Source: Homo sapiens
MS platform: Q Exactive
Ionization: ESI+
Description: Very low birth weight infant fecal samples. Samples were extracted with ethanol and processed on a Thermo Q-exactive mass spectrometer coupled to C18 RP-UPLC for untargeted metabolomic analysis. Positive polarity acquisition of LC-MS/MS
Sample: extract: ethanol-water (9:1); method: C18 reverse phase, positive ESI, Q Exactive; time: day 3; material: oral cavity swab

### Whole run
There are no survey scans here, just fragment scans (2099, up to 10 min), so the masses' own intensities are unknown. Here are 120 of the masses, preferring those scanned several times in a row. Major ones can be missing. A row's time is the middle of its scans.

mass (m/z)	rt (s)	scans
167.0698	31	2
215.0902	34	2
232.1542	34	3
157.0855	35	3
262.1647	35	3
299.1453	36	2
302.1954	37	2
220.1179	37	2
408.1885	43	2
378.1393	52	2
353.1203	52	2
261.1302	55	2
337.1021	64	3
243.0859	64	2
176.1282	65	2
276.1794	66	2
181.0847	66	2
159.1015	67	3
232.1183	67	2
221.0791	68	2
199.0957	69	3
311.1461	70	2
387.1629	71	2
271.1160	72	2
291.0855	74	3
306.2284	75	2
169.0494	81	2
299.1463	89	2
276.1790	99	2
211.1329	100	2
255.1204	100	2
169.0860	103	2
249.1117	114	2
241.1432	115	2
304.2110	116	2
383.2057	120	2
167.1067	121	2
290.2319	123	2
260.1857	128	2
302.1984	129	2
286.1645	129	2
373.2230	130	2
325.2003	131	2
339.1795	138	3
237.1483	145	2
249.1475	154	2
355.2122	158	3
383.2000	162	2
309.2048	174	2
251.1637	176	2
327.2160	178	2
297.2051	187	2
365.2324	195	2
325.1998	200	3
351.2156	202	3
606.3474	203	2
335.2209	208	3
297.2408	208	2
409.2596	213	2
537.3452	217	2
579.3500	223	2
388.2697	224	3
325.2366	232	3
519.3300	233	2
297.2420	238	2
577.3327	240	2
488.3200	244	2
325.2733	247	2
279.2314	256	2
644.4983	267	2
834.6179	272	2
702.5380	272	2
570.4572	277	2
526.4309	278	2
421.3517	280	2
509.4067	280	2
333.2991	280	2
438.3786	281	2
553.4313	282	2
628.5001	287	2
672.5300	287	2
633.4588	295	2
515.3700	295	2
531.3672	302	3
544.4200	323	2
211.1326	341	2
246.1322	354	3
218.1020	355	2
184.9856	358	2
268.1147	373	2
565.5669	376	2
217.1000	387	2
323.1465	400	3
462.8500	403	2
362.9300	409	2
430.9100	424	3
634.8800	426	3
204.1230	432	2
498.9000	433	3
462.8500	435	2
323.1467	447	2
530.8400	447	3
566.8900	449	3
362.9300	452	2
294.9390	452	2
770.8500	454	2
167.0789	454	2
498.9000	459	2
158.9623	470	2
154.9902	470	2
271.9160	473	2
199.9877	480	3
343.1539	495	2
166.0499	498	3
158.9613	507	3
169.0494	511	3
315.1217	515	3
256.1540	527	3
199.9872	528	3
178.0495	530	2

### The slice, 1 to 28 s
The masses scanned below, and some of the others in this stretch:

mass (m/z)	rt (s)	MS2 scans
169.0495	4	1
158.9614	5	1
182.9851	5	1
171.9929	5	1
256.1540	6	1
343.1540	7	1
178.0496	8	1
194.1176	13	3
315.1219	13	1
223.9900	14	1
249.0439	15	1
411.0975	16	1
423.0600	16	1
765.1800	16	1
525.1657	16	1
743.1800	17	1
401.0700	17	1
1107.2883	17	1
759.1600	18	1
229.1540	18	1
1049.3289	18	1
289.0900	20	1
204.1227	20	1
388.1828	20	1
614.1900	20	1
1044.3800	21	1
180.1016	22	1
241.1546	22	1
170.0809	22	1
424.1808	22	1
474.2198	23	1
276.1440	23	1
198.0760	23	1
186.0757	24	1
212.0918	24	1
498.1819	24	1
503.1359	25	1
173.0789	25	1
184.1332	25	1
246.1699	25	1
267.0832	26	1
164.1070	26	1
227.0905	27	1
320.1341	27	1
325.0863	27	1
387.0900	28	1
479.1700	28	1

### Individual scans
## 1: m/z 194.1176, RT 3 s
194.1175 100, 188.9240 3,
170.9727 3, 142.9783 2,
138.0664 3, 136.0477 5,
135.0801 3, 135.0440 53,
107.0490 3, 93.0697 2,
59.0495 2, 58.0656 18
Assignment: Tentatively (4-carboxyphenyl)methyl-trimethylazanium, C[N+](C)(C)Cc1ccc(C(=O)O)cc1 or a related isomer (C11H16NO2, [M]+). Confidence 0.52.
Chance of each structure for C11H16NO2 [M]+:
(4-carboxyphenyl)methyl-trimethylazanium, C[N+](C)(C)Cc1ccc(C(=O)O)cc1: 0.39
(3-carboxyphenyl)methyl-trimethylazanium, C[N+](C)(C)Cc1cccc(C(=O)O)c1: 0.06
not listed: 0.55
Annotated peaks:
58.0656: C3H8N+
107.0490: C7H7O+ (loss of C4H9NO)
135.0440: C8H7O2+ (loss of C3H9N)
194.1175: C11H16NO2+ (precursor)

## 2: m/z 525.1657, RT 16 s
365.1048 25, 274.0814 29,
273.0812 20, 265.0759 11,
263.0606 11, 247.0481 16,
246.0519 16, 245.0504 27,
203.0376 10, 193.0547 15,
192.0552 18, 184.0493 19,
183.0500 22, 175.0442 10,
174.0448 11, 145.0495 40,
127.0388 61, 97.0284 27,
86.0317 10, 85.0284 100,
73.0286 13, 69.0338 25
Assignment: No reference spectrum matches. No confident formula. Low-mass fragments fit 85.0284 C4H5O2+, 73.0286 C3H5O2+.

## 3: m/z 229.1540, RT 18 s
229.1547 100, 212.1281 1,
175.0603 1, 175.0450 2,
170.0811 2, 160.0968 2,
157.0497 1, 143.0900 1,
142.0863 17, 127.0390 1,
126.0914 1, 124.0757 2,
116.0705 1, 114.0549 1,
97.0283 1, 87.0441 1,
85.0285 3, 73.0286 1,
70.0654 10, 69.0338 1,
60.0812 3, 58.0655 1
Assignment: Composition C11H21N2O3+; not identified further. Confidence 0.93.
Annotated peaks:
58.0655: C3H8N+
60.0812: C3H10N+
69.0338: C4H5O+
70.0654: C4H8N+
85.0285: C4H5O2+
87.0441: C4H7O2+
97.0283: C5H5O2+
114.0549: C5H8NO2+
116.0705: C5H10NO2+
124.0757: C7H10NO+
127.0390: C6H7O3+
142.0863: C7H12NO2+ (loss of C4H9NO)
160.0968: C7H14NO3+ (loss of C4H7N)
170.0811: C8H12NO3+ (loss of C3H9N)
212.1281: C11H18NO3+ (loss of NH3)
229.1547: C11H21N2O3+ (precursor)

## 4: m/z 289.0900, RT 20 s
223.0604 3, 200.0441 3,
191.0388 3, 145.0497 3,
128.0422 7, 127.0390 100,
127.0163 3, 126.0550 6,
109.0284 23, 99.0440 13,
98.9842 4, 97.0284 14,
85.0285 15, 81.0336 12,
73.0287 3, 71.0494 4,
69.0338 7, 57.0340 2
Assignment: Composition C12H17O8+; not identified further. Confidence 1.00.
Annotated peaks:
69.0338: C4H5O+
81.0336: C5H5O+
85.0285: C4H5O2+
97.0284: C5H5O2+
99.0440: C5H7O2+
109.0284: C6H5O2+
127.0390: C6H7O3+

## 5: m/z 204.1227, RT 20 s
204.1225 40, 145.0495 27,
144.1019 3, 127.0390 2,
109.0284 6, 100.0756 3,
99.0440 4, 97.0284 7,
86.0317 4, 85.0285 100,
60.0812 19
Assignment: [M]+, C9H18NO4, O(C(C)=O)C(CC(=O)O)C[N+](C)(C)C, Acetylcarnitine [level 2].
Annotated peaks:
60.0812: C3H10N+ protonated trimethylamine
85.0285: C4H5O2+ acylcarnitine marker
144.1019: C7H14NO2+ (loss of C2H4O2)
145.0495: C6H9O4+ (piece *CC(CC(=O)O)OC(C)=O)
204.1225: C9H18NO4+ (precursor)

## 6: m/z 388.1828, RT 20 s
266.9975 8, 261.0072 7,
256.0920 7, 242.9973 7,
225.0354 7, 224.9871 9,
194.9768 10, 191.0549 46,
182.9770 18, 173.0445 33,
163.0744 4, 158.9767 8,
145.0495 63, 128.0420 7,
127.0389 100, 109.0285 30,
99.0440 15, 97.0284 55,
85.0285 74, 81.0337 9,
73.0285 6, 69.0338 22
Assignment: Ion C14H30NO11+, likely [M+NH4]+ of C14H26O11; structure open. Confidence 0.94.
Annotated peaks:
69.0338: C4H5O+
73.0285: C3H5O2+
81.0337: C5H5O+
85.0285: C4H5O2+
97.0284: C5H5O2+
99.0440: C5H7O2+
109.0285: C6H5O2+
127.0389: C6H7O3+
145.0495: C6H9O4+
163.0744: C10H11O2+
173.0445: C7H9O5+
191.0549: C7H11O6+

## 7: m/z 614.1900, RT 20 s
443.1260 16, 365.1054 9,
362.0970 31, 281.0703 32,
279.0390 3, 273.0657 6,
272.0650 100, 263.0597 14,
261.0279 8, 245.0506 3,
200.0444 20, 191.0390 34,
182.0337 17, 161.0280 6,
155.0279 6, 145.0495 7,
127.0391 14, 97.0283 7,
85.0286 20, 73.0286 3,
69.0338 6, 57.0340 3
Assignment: Tentative composition C21H37NNaO18+. This ion alone may not settle the call. Confidence 0.56.
Annotated peaks:
69.0338: C4H5O+
85.0286: C4H5O2+
97.0283: C5H5O2+
127.0391: C6H7O3+
145.0495: C6H9O4+
263.0597: C6H15O11+
443.1260: C12H27O17+

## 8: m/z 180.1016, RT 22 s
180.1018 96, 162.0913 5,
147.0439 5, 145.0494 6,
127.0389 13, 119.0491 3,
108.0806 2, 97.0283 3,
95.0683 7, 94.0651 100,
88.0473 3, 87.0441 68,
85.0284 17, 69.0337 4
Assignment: Composition C10H14NO2+; not identified further. Confidence 0.99.
Annotated peaks:
69.0337: C4H5O+
85.0284: C4H5O2+ (loss of C6H9N)
87.0441: C4H7O2+ (loss of C6H7N)
94.0651: C6H8N+ (loss of C4H6O2)
162.0913: C10H12NO+ (loss of H2O)
180.1018: C10H14NO2+ (precursor)

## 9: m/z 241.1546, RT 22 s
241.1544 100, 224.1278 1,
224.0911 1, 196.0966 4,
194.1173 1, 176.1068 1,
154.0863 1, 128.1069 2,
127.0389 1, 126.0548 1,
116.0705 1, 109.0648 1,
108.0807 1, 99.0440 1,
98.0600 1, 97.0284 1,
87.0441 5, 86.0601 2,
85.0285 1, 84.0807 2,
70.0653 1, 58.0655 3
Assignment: Composition C12H21N2O3+; not identified further. Confidence 0.99.
Annotated peaks:
58.0655: C3H8N+
70.0653: C4H8N+
84.0807: C5H10N+
85.0285: C4H5O2+
86.0601: C4H8NO+
87.0441: C4H7O2+
97.0284: C5H5O2+
98.0600: C5H8NO+
99.0440: C5H7O2+
108.0807: C7H10N+
109.0648: C7H9O+
116.0705: C5H10NO2+
126.0548: C6H8NO2+
127.0389: C6H7O3+
128.1069: C7H14NO+
154.0863: C8H12NO2+ (loss of C4H9NO)
176.1068: C11H14NO+
194.1173: C11H16NO2+ (loss of CH5NO)
196.0966: C10H14NO3+ (loss of C2H7N)
224.1278: C12H18NO3+ (loss of NH3)
241.1544: C12H21N2O3+ (precursor)

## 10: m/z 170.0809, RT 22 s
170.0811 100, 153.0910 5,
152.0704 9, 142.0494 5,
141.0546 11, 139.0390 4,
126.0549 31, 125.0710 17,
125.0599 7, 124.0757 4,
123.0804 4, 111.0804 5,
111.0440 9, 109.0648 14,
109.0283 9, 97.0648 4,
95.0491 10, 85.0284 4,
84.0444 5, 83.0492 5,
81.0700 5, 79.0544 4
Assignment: Composition C8H12NO3+; not identified further. Confidence 0.99.
Chance of each structure for C8H12NO3 [M+H]+:
1-(2-hydroxyethyl)-2-methylpyridin-1-ium-3,4-diol, Cc1c(O)c(O)cc[n+]1CCO: 0.10
not listed: 0.90
Annotated peaks:
79.0544: C6H7+ (loss of C2H5NO3)
81.0700: C6H9+ (loss of C2H3NO3)
83.0492: C5H7O+ (loss of C3H5NO2)
84.0444: C4H6NO+ (loss of C4H6O2)
85.0284: C4H5O2+ (loss of C4H7NO)
95.0491: C6H7O+ (loss of C2H5NO2)
97.0648: C6H9O+ (loss of C2H3NO2)
109.0283: C6H5O2+ (loss of C2H7NO)
109.0648: C7H9O+ (loss of CH3NO2)
111.0440: C6H7O2+ (loss of C2H5NO)
111.0804: C7H11O+ (loss of CHNO2)
124.0757: C7H10NO+ (loss of CH2O2)
125.0599: C7H9O2+ (loss of CH3NO)
126.0549: C6H8NO2+ (loss of C2H4O)
139.0390: C7H7O3+ (loss of CH5N)
141.0546: C7H9O3+ (loss of CH3N)
142.0494: C6H8NO3+ (loss of C2H4)
152.0704: C8H10NO2+ (loss of H2O)
170.0811: C8H12NO3+ (precursor)

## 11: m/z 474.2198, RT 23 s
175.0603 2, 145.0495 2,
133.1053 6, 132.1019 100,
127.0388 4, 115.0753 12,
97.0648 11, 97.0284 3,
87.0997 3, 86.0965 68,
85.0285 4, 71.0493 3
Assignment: Tentative composition C18H36NO13+. This ion alone may not settle the call. Confidence 0.61.
Annotated peaks:
86.0965: C5H12N+
97.0648: C6H9O+
115.0753: C6H11O2+
127.0388: C6H7O3+
132.1019: C6H14NO2+

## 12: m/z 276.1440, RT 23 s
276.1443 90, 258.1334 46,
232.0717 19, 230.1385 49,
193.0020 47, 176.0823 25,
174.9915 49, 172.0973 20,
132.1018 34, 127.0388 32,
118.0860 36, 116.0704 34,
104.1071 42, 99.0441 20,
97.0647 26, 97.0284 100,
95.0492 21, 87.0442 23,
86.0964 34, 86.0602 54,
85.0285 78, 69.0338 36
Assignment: Composition C12H22NO6+; not identified further. Confidence 0.98.
Annotated peaks:
69.0338: C4H5O+
85.0285: C4H5O2+
86.0602: C4H8NO+
86.0964: C5H12N+
87.0442: C4H7O2+
95.0492: C6H7O+
97.0284: C5H5O2+
97.0647: C6H9O+
99.0441: C5H7O2+
104.1071: C5H14NO+
116.0704: C5H10NO2+
118.0860: C5H12NO2+
127.0388: C6H7O3+
132.1018: C6H14NO2+
172.0973: C8H14NO3+
230.1385: C11H20NO4+ (loss of CH2O2)
258.1334: C12H20NO5+ (loss of H2O)
276.1443: C12H22NO6+ (precursor)

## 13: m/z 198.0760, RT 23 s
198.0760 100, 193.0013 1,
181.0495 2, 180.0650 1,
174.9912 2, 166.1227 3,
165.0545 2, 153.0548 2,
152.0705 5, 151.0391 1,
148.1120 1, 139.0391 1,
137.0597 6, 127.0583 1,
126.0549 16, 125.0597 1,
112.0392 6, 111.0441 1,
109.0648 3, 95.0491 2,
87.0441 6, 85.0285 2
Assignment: Ion C9H12NO4+, likely [M+H]+ of C9H11NO4; structure open. Confidence 0.76.
Annotated peaks:
85.0285: C4H5O2+
87.0441: C4H7O2+
95.0491: C6H7O+
109.0648: C7H9O+ (loss of C2H3NO3)
111.0441: C6H7O2+ (loss of C3H5NO2)
112.0392: C5H6NO2+ (loss of C4H6O2)
125.0597: C7H9O2+ (loss of C2H3NO2)
126.0549: C6H8NO2+ (loss of C3H4O2)
137.0597: C8H9O2+ (loss of CH3NO2)
139.0391: C7H7O3+ (loss of C2H5NO)
151.0391: C8H7O3+ (loss of CH5NO)
152.0705: C8H10NO2+ (loss of CH2O2)
153.0548: C8H9O3+ (loss of CH3NO)
180.0650: C9H10NO3+ (loss of H2O)
181.0495: C9H9O4+ (loss of NH3)
198.0760: C9H12NO4+ (precursor)

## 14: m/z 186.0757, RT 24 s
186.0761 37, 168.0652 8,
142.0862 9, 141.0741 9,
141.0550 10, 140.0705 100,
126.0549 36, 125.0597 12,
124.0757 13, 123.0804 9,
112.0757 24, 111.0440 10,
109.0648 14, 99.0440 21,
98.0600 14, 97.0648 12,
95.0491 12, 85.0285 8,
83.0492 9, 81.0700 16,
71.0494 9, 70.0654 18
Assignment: Composition C8H12NO4+; not identified further. Confidence 0.99.
Annotated peaks:
70.0654: C4H8N+
71.0494: C4H7O+
81.0700: C6H9+
83.0492: C5H7O+
85.0285: C4H5O2+
95.0491: C6H7O+ (loss of C2H5NO3)
97.0648: C6H9O+ (loss of C2H3NO3)
98.0600: C5H8NO+ (loss of C3H4O3)
99.0440: C5H7O2+ (loss of C3H5NO2)
109.0648: C7H9O+ (loss of CH3NO3)
111.0440: C6H7O2+ (loss of C2H5NO2)
112.0757: C6H10NO+ (loss of C2H2O3)
124.0757: C7H10NO+ (loss of CH2O3)
125.0597: C7H9O2+ (loss of CH3NO2)
126.0549: C6H8NO2+ (loss of C2H4O2)
140.0705: C7H10NO2+ (loss of CH2O2)
141.0550: C7H9O3+ (loss of CH3NO)
142.0862: C7H12NO2+ (loss of CO2)
168.0652: C8H10NO3+ (loss of H2O)
186.0761: C8H12NO4+ (precursor)

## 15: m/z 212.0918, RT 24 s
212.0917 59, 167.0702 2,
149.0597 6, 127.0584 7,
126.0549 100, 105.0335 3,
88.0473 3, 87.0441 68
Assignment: Composition C10H14NO4+; not identified further. Confidence 0.99. Class: Pyridines and derivatives.
Chance of each structure for C10H13NO4 [M+H]+:
4-(3-hydroxy-2-methyl-4-oxo-1-pyridinyl)butanoic acid, Cc1c(O)c(=O)ccn1CCCC(=O)O: 0.27
not listed: 0.73
Annotated peaks:
87.0441: C4H7O2+
126.0549: C6H8NO2+ (loss of C4H6O2)
149.0597: C9H9O2+ (loss of CH5NO2)
212.0917: C10H14NO4+ (precursor)

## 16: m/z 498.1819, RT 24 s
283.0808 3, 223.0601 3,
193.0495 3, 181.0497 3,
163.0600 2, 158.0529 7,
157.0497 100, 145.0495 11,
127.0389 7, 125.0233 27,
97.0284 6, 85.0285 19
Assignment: Level 3: related to the [M+NH4]+ ion of Orcinol gentiobioside, Cc1cc(O)cc(OC2OC(COC3OC(CO)C(O)C(O)C3O)C(O)C(O)C2O)c1, with +O2 (+31.9898 Da). Ion C19H32NO14+, neutral C19H28O14. The formula is firmer than the structure.
Annotated peaks:
85.0285: C4H5O2+
97.0284: C5H5O2+
127.0389: C6H7O3+
145.0495: C6H9O4+
157.0497: C7H9O4+
163.0600: C6H11O5+
181.0497: C9H9O4+
223.0601: C11H11O5+

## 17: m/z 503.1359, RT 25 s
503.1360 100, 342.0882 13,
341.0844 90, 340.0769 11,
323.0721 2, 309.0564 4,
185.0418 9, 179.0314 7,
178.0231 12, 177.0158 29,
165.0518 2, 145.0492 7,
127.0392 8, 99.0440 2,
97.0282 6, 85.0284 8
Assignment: Comes out with scan 16, and the two masses fit one molecule, C19H28O14, as [M+NH4]+ there and [M+Na]+ here. The ion is then C19H28NaO14+.
Chance of each structure for C19H28O14 [M+Na]+:
COc1cc(O)cc(OC2OC(CO)C(O)C(O)C2O)c1OC1OC(CO)C(O)C(O)C1O (in silico): 0.11
COc1c(OC2OC(CO)C(O)C(O)C2O)ccc(OC2OC(CO)C(O)C(O)C2O)c1O (in silico): 0.04
COc1cc(OC2OC(CO)C(O)C(O)C2O)cc(O)c1OC1OC(CO)C(O)C(O)C1O (in silico): 0.04
not listed: 0.81
Annotated peaks:
85.0284: C4H5O2+
97.0282: C5H5O2+
127.0392: C6H7O3+
145.0492: C6H9O4+
177.0158: C7H6NaO4+
179.0314: C7H8NaO4+
185.0418: C6H10NaO5+
309.0564: C12H14NaO8+
341.0844: C13H18NaO9+
503.1360: C19H28NaO14+ (precursor)

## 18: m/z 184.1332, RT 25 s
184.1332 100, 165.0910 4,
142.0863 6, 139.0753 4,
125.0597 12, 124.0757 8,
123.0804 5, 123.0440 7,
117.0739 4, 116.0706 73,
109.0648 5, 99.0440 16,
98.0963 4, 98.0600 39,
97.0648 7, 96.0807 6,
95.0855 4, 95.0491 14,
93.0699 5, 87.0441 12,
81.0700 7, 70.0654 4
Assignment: Ion C10H18NO2+, likely [M+H]+ of C10H17NO2; structure open. Confidence 0.90.
Annotated peaks:
70.0654: C4H8N+
81.0700: C6H9+
87.0441: C4H7O2+ (loss of C6H11N)
93.0699: C7H9+ (loss of C3H9NO2)
95.0491: C6H7O+ (loss of C4H11NO)
95.0855: C7H11+ (loss of C3H7NO2)
96.0807: C6H10N+ (loss of C4H8O2)
97.0648: C6H9O+ (loss of C4H9NO)
98.0600: C5H8NO+ (loss of C5H10O)
98.0963: C6H12N+ (loss of C4H6O2)
99.0440: C5H7O2+ (loss of C5H11N)
109.0648: C7H9O+ (loss of C3H9NO)
116.0706: C5H10NO2+ (loss of C5H8)
124.0757: C7H10NO+ (loss of C3H8O)
125.0597: C7H9O2+ (loss of C3H9N)
139.0753: C8H11O2+ (loss of C2H7N)
142.0863: C7H12NO2+ (loss of C3H6)
184.1332: C10H18NO2+ (precursor)

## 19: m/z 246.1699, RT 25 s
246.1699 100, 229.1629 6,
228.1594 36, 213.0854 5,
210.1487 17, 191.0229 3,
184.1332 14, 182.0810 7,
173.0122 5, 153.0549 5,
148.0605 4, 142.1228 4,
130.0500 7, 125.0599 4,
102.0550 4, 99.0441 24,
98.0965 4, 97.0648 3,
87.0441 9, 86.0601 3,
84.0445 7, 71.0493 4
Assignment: Composition C12H24NO4+; not identified further. Confidence 0.96.
Annotated peaks:
71.0493: C4H7O+
84.0445: C4H6NO+
86.0601: C4H8NO+
87.0441: C4H7O2+
97.0648: C6H9O+
98.0965: C6H12N+
99.0441: C5H7O2+
102.0550: C4H8NO2+
125.0599: C7H9O2+
130.0500: C5H8NO3+
142.1228: C8H16NO+
148.0605: C5H10NO4+ (loss of C7H14)
184.1332: C10H18NO2+ (loss of C2H6O2)
210.1487: C12H20NO2+ (loss of 2 H2O)
228.1594: C12H22NO3+ (loss of H2O)
246.1699: C12H24NO4+ (precursor)

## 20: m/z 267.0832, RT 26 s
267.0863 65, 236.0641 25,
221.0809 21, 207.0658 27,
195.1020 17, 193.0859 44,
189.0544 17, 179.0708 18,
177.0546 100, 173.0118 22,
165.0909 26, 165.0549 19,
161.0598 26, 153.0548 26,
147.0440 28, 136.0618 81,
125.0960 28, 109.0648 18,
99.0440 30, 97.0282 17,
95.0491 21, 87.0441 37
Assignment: Tentative composition C11H16NaO6+. A better scan would help confirm this. Confidence 0.74.
Annotated peaks:
87.0441: C4H7O2+
95.0491: C6H7O+
97.0282: C5H5O2+
99.0440: C5H7O2+
109.0648: C7H9O+
147.0440: C9H7O2+
153.0548: C8H9O3+
161.0598: C10H9O2+
165.0549: C9H9O3+
165.0909: C10H13O2+
177.0546: C10H9O3+
179.0708: C10H11O3+
189.0544: C11H9O3+
193.0859: C11H13O3+
207.0658: C11H11O4+
267.0863: C11H16NaO6+ (precursor)

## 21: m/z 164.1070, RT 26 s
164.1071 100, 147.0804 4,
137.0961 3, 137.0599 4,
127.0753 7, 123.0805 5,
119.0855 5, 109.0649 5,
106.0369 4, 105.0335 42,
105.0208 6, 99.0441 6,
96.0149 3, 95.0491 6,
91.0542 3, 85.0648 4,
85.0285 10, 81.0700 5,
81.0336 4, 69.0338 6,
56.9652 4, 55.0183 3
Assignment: Composition C10H14NO+; not identified further. Confidence 1.00.
Annotated peaks:
55.0183: C3H3O+
69.0338: C4H5O+ (loss of C6H9N)
81.0336: C5H5O+ (loss of C5H9N)
81.0700: C6H9+ (loss of C4H5NO)
85.0648: C5H9O+ (loss of C5H5N)
91.0542: C7H7+ (loss of C3H7NO)
95.0491: C6H7O+ (loss of C4H7N)
105.0335: C7H5O+ (loss of C3H9N)
109.0649: C7H9O+ (loss of C3H5N)
119.0855: C9H11+ (loss of CH3NO)
147.0804: C10H11O+ (loss of NH3)
164.1071: C10H14NO+ (precursor)

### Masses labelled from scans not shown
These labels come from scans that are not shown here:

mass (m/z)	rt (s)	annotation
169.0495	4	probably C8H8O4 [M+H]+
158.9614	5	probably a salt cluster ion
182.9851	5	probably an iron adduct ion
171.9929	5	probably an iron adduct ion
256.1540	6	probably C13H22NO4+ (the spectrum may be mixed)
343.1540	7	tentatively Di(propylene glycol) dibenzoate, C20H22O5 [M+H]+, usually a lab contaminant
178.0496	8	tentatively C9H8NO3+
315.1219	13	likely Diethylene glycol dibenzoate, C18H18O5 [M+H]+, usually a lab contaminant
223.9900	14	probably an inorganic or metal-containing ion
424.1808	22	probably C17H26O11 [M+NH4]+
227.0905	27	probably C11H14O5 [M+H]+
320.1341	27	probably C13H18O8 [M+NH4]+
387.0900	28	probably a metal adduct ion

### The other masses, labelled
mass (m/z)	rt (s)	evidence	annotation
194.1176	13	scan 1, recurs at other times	tentatively (4-carboxyphenyl)methyl-trimethylazanium or an isomer, C11H16NO2 [M]+, usually a lab contaminant (perhaps background, or a peak's tail)
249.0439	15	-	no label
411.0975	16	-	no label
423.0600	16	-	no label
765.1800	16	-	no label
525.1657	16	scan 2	no label
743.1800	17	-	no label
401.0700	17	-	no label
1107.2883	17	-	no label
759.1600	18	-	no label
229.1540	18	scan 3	C11H21N2O3+
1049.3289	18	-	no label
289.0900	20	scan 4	C12H17O8+
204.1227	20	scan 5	putatively Acetylcarnitine, C9H18NO4 [M]+
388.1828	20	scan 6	probably C14H26O11 [M+NH4]+
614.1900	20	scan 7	tentatively C21H37NNaO18+
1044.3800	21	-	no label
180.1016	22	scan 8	C10H14NO2+
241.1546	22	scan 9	C12H21N2O3+
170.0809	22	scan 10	C8H12NO3+
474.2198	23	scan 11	tentatively C18H36NO13+
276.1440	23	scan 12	C12H22NO6+
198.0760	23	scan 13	probably C9H11NO4 [M+H]+
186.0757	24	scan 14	C8H12NO4+
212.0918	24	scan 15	C10H14NO4+
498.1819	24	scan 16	probably C19H28O14 [M+NH4]+
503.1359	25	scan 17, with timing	probably [M+Na]+ of the molecule that gives 498.1819 (C19H28O14)
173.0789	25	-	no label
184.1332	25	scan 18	probably C10H17NO2 [M+H]+
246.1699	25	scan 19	C12H24NO4+
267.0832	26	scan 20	tentatively C11H16NaO6+
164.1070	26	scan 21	C10H14NO+
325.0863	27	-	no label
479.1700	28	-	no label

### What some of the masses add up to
- At 24 s, 2 masses probably come from one molecule, C19H28O14: 498.1819 [M+NH4]+ and 503.1359 [M+Na]+.